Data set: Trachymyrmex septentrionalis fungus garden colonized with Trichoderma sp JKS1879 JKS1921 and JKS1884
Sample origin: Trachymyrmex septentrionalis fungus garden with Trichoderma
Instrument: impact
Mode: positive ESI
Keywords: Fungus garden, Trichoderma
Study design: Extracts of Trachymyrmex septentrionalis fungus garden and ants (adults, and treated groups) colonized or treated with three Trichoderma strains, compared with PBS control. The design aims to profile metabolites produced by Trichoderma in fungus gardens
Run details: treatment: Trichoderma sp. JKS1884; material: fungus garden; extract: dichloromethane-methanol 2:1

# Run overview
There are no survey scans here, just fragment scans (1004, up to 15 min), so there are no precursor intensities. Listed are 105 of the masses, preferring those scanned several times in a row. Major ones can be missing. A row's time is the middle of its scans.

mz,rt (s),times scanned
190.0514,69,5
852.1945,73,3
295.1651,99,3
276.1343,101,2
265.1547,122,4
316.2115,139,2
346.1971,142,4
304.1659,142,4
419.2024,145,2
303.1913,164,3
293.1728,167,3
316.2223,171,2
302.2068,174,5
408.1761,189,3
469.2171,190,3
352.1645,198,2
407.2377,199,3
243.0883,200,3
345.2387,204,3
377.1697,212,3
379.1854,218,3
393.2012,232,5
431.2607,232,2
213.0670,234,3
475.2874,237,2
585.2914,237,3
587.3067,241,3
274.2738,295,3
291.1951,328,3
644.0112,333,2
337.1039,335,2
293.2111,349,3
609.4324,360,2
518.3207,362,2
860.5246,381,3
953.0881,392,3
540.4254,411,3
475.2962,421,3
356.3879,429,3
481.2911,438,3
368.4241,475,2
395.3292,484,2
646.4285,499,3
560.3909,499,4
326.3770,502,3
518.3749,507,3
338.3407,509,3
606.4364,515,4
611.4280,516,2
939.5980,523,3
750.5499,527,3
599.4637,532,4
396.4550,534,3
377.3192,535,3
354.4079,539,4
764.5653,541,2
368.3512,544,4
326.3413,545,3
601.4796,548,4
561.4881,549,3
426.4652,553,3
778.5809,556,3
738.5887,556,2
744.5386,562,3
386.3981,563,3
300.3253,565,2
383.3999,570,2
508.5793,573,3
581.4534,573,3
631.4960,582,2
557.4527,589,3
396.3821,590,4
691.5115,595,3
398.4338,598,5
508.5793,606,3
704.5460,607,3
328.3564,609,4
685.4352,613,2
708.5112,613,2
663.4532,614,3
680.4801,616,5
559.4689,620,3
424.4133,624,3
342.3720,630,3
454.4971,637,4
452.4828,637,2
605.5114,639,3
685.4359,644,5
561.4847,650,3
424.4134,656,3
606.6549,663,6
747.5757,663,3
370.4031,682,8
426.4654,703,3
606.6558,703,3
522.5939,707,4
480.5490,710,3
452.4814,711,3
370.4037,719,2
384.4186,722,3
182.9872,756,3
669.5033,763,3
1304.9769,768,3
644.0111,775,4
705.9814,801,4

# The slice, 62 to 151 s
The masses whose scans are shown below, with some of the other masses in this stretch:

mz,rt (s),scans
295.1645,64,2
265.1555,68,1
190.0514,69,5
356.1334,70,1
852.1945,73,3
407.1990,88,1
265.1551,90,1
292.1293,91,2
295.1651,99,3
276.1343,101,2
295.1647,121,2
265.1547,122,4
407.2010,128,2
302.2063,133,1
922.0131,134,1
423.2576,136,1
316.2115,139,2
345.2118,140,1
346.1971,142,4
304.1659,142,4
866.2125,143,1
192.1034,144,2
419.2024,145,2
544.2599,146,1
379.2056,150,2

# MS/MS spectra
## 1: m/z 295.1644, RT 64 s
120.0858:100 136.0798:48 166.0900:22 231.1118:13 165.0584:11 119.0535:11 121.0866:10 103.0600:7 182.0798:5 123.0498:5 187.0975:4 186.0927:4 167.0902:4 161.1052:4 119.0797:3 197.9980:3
Ion formula C15H23N2O4+; adduct and structure open. This scan alone may not settle the call. Some main peaks are unassigned, so the spectrum may be mixed.

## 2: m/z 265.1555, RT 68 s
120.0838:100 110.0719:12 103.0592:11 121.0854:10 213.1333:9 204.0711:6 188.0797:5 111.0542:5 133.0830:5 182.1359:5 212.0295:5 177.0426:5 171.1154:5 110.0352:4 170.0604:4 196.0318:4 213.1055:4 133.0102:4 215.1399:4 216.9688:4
Ion formula probably C14H21N2O3+. Some main peaks are unassigned, so the spectrum may be mixed.

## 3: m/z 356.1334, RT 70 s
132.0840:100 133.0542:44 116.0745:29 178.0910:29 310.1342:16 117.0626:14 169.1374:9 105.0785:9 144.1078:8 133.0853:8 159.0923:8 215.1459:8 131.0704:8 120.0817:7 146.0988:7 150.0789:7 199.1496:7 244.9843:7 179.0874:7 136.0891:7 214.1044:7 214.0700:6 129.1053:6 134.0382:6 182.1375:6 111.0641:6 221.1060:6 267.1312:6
Fragments with one fitting formula: 159.0923 C10H11N2+, 120.0817 C8H10N+.

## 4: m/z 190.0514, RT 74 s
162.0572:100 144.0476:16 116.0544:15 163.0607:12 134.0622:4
Ion formula probably C7H12NO3S+. This scan alone may not settle the call.

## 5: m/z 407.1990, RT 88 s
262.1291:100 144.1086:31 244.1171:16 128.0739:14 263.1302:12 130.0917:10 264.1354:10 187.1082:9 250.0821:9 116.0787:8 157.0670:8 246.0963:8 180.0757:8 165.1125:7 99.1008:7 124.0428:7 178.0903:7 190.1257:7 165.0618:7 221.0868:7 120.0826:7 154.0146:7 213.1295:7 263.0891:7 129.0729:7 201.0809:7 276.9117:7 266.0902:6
Fragments with one fitting formula: 154.0146 C6H4NO4+, 120.0826 C8H10N+.

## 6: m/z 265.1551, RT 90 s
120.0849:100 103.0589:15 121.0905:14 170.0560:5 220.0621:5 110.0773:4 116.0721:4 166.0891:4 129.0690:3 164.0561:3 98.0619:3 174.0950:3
C14H21N2O3+; most likely C14H20N2O3 as [M+H]+. No structure assigned. Some main peaks are unassigned, so the spectrum may be mixed.

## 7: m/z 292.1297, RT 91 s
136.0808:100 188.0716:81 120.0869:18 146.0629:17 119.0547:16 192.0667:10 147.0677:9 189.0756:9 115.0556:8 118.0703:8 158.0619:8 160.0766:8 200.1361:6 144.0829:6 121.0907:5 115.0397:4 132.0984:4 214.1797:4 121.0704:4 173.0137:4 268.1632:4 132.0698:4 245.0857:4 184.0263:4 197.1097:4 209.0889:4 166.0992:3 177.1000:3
Ion formula C14H18N3O4+; adduct and structure open. This scan alone may not settle the call. Some main peaks are unassigned, so the spectrum may be mixed.

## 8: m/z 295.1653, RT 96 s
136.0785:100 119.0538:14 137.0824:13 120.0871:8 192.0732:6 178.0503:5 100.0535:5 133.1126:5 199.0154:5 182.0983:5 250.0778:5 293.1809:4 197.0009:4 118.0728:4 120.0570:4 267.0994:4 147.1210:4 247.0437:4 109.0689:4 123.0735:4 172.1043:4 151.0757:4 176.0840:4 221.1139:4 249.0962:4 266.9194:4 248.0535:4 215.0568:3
Ion formula C15H23N2O4+; adduct and structure open. Some main peaks are unassigned, so the spectrum may be mixed.

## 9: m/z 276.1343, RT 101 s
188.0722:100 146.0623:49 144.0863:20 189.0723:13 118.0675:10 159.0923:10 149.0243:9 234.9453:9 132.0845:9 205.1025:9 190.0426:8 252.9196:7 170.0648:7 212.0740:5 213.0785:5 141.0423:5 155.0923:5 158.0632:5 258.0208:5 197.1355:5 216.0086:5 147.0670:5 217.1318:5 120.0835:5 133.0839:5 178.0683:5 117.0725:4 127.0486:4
C14H18N3O3+; most likely C14H17N3O3 as [M+H]+. No structure assigned. This scan alone may not settle the call.
Assigned peaks: 188.0722 C11H10NO2+ (C3H8N2O lost); 159.0923 C10H11N2+; 149.0243 C8H5O3+
Possible structures for C14H17N3O3 [M+H]+ (probability): Alanyl-tryptophan, CC(N)C(=O)NC(Cc1c[nH]c2ccccc12)C(=O)O, p=24%; something else, p=76%

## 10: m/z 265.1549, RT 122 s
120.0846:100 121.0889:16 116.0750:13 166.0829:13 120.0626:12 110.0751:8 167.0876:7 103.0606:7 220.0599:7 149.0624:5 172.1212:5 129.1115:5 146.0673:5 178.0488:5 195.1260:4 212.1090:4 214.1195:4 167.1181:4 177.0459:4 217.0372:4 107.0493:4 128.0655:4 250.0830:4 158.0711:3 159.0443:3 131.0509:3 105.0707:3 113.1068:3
C14H21N2O3+; most likely C14H20N2O3 as [M+H]+. No structure assigned. Some main peaks are unassigned, so the spectrum may be mixed.

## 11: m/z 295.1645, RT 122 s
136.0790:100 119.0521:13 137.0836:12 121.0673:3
Ion formula probably C15H23N2O4+. This scan alone may not settle the call. Some main peaks are unassigned, so the spectrum may be mixed.

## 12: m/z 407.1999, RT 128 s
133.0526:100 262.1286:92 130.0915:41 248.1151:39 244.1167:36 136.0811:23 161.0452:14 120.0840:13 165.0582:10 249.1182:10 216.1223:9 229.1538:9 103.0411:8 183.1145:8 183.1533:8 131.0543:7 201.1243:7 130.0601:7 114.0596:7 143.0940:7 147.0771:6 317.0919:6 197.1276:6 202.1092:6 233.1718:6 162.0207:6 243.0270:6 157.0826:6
Ion formula probably C17H31N2O9+. This scan alone may not settle the call.
Assigned peaks: 262.1286 C11H20NO6+; 248.1151 C10H18NO6+; 202.1092 C9H16NO4+; 201.1243 C9H17N2O3+; 183.1145 C9H15N2O2+; 165.0582 C12H7N+•; 161.0452 C6H9O5+; 147.0771 C5H11N2O3+; 133.0526 C8H7NO+•

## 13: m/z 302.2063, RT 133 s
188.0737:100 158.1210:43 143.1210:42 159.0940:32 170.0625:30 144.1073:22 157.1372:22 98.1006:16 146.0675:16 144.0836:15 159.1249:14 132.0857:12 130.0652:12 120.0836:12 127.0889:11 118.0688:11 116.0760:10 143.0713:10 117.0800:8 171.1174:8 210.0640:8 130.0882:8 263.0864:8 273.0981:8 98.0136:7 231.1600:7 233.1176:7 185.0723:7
Ion formula probably C14H28N3O4+. This spectrum alone may not be enough to confirm it. Some main peaks are unassigned, so the spectrum may be mixed.

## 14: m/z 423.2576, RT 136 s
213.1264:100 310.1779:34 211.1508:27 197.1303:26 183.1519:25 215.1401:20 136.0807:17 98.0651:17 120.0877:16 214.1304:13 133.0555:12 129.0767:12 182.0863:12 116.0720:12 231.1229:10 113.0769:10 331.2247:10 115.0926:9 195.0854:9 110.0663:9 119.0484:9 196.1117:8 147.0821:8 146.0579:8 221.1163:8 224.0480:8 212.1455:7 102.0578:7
C21H35N4O5+; most likely C21H34N4O5 as [M+H]+. No structure assigned. Class: Polypeptides. This scan alone may not settle the call.
Assigned peaks: 331.2247 C16H31N2O5+ (C5H4N2 lost); 310.1779 C15H24N3O4+; 231.1229 C11H19O5+; 215.1401 C10H19N2O3+; 213.1264 C13H15N3+•; 212.1455 C15H18N+; 211.1508 C16H19+; 197.1303 C10H17N2O2+; 196.1117 C14H14N+; 147.0821 C10H11O+; 129.0767 C4H9N4O+; 116.0720 C5H10NO2+
Possible structures for C21H34N4O5 [M+H]+ (probability): CC(C)CC(N)C(=O)N1CCCC1C(=O)N1CCCC1C(=O)N1CCCC1C(=O)O (in silico), p=9%; CCC(C)C(N)C(=O)N1CCCC1C(=O)N1CCCC1C(=O)N1CCCC1C(=O)O (in silico), p=8%; something else, p=83%

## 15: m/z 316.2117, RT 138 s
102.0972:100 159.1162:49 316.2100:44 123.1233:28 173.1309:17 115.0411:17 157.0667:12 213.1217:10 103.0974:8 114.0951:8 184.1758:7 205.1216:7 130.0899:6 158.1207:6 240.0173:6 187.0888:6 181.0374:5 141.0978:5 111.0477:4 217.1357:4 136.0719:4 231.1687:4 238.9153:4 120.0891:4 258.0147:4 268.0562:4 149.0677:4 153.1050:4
Ion formula probably C16H30NO5+. This scan alone may not settle the call.

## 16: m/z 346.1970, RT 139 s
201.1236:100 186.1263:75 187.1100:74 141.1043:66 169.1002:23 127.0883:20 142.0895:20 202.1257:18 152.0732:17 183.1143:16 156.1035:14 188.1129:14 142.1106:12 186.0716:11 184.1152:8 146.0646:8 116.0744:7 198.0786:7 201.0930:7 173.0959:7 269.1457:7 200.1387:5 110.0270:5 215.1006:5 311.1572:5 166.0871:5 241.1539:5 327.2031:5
[M+H]+ of C15H27N3O6; a weak lead is Leu-Asp-Val, CC(C)CC(N)C(=O)NC(CC(=O)O)C(=O)NC(C(=O)O)C(C)C or something close to it.
Assigned peaks: 201.1236 C9H17N2O3+; 201.0930 C13H13O2+; 198.0786 C9H12NO4+; 187.1100 C8H15N2O3+; 183.1143 C9H15N2O2+; 166.0871 C9H12NO2+; 156.1035 C8H14NO2+; 141.1043 C7H13N2O+; 127.0883 C6H11N2O+
Possible structures for C15H27N3O6 [M+H]+ (probability): Leu-Asp-Val, CC(C)CC(N)C(=O)NC(CC(=O)O)C(=O)NC(C(=O)O)C(C)C, p=7%; Asp-Leu-Val, CC(C)CC(NC(=O)C(N)CC(=O)O)C(=O)NC(C(=O)O)C(C)C, p=4%; Asp-Val-Leu, CC(C)CC(NC(=O)C(NC(=O)C(N)CC(=O)O)C(C)C)C(=O)O, p=4%; Asp-Ile-Val, CCC(C)C(NC(=O)C(N)CC(=O)O)C(=O)NC(C(=O)O)C(C)C, p=3%; something else, p=82%

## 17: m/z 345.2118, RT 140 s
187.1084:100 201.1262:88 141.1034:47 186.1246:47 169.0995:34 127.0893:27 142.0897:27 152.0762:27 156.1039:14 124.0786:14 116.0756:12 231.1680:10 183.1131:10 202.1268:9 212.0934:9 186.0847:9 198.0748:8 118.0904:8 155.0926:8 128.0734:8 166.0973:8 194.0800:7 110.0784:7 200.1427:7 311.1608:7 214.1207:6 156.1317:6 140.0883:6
Ion formula probably C15H29N4O5+.
Assigned peaks: 214.1207 C9H16N3O3+; 212.0934 C10H14NO4+; 201.1262 C12H15N3+•; 187.1084 C8H15N2O3+; 186.1246 C8H16N3O2+; 183.1131 C9H15N2O2+; 166.0973 C8H12N3O+; 156.1039 C8H14NO2+; 155.0926 C6H11N4O+; 141.1034 C7H13N2O+

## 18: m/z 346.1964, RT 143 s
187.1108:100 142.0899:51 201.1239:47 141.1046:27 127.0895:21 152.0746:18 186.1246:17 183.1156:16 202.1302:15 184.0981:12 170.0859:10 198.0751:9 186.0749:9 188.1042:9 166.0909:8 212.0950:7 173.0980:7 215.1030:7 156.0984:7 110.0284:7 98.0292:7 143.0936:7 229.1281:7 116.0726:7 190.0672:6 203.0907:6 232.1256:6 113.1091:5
C15H28N3O6+; most likely C15H27N3O6 as [M+H]+. No structure assigned. This scan alone may not settle the call.
Assigned peaks: 215.1030 C9H15N2O4+; 201.1239 C9H17N2O3+; 190.0672 C14H8N+; 188.1042 C7H14N3O3+; 187.1108 C11H13N3+•; 186.1246 C8H16N3O2+; 184.0981 C9H14NO3+; 173.0980 C12H13O+; 113.1091 C6H13N2+

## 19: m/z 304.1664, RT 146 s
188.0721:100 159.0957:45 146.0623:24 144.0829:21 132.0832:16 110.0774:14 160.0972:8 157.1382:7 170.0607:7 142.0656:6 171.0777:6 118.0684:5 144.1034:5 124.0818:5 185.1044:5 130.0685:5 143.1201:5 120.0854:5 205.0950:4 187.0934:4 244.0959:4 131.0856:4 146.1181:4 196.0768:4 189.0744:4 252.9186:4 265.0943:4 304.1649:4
Ion formula C16H22N3O3+; adduct and structure open. This scan alone may not settle the call. Some main peaks are unassigned, so the spectrum may be mixed.

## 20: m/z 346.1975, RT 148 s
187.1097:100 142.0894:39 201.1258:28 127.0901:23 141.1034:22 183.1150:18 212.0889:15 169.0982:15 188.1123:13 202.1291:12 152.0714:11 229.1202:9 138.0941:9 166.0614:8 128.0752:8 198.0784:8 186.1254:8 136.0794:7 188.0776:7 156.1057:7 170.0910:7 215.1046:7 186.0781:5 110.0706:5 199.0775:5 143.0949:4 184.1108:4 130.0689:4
Ion formula probably C15H28N3O6+.
Assigned peaks: 229.1202 C10H17N2O4+; 215.1046 C9H15N2O4+; 212.0889 C5H14N3O6+; 201.1258 C9H17N2O3+; 199.0775 C13H11O2+; 198.0784 C9H12NO4+; 187.1097 C8H15N2O3+; 186.1254 C8H16N3O2+; 186.0781 C8H12NO4+; 183.1150 C9H15N2O2+; 169.0982 C8H13N2O2+; 166.0614 C7H8N3O2+; 152.0714 C8H10NO2+; 141.1034 C7H13N2O+
Possible structures for C15H27N3O6 [M+H]+ (probability): Leu-Asp-Val, CC(C)CC(N)C(=O)NC(CC(=O)O)C(=O)NC(C(=O)O)C(C)C, p=14%; Val-Asp-Ile, CCC(C)C(NC(=O)C(CC(=O)O)NC(=O)C(N)C(C)C)C(=O)O, p=8%; Asp-Val-Leu, CC(C)CC(NC(=O)C(NC(=O)C(N)CC(=O)O)C(C)C)C(=O)O, p=6%; Asp-Val-Ile, CCC(C)C(NC(=O)C(NC(=O)C(N)CC(=O)O)C(C)C)C(=O)O, p=4%; Asp-Ile-Val, CCC(C)C(NC(=O)C(N)CC(=O)O)C(=O)NC(C(=O)O)C(C)C, p=3%; something else, p=65%

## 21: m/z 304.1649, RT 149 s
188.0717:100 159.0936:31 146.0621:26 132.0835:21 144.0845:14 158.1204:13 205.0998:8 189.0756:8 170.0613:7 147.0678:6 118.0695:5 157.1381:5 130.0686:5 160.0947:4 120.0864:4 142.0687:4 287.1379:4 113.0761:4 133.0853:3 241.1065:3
[M+H]+ of C16H21N3O3; a weak lead is tryptophylvaline, CC(C)C(NC(=O)C(N)Cc1c[nH]c2ccccc12)C(=O)O or something close to it. Class: Carboxylic acids and derivatives. This scan alone may not settle the call.
Assigned peaks: 205.0998 C11H13N2O2+ (C5H9NO lost); 188.0717 C11H10NO2+; 170.0613 C11H8NO+; 159.0936 C10H11N2+

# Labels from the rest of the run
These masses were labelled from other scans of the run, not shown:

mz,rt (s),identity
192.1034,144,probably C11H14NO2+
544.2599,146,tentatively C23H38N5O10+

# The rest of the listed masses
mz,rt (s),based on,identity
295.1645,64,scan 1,probably C15H23N2O4+ (the spectrum may be mixed)
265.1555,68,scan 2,tentatively C14H21N2O3+ (the spectrum may be mixed)
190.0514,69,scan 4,tentatively C7H12NO3S+
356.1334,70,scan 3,unlabelled
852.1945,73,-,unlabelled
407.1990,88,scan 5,unlabelled
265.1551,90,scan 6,probably C14H20N2O3 [M+H]+ (the spectrum may be mixed)
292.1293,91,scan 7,probably C14H18N3O4+ (the spectrum may be mixed)
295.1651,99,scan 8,probably C15H23N2O4+ (the spectrum may be mixed)
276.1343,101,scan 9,probably C14H17N3O3 [M+H]+
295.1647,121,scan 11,tentatively C15H23N2O4+ (the spectrum may be mixed)
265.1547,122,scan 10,probably C14H20N2O3 [M+H]+ (the spectrum may be mixed)
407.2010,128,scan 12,tentatively C17H31N2O9+
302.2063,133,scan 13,tentatively C14H28N3O4+ (the spectrum may be mixed)
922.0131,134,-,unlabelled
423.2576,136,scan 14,probably C21H34N4O5 [M+H]+
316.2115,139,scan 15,tentatively C16H30NO5+
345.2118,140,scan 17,tentatively C15H29N4O5+
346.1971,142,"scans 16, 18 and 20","tentatively Leu-Asp-Val or an isomer, C15H27N3O6 [M+H]+"
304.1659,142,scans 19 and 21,"tentatively tryptophylvaline or an isomer, C16H21N3O3 [M+H]+"
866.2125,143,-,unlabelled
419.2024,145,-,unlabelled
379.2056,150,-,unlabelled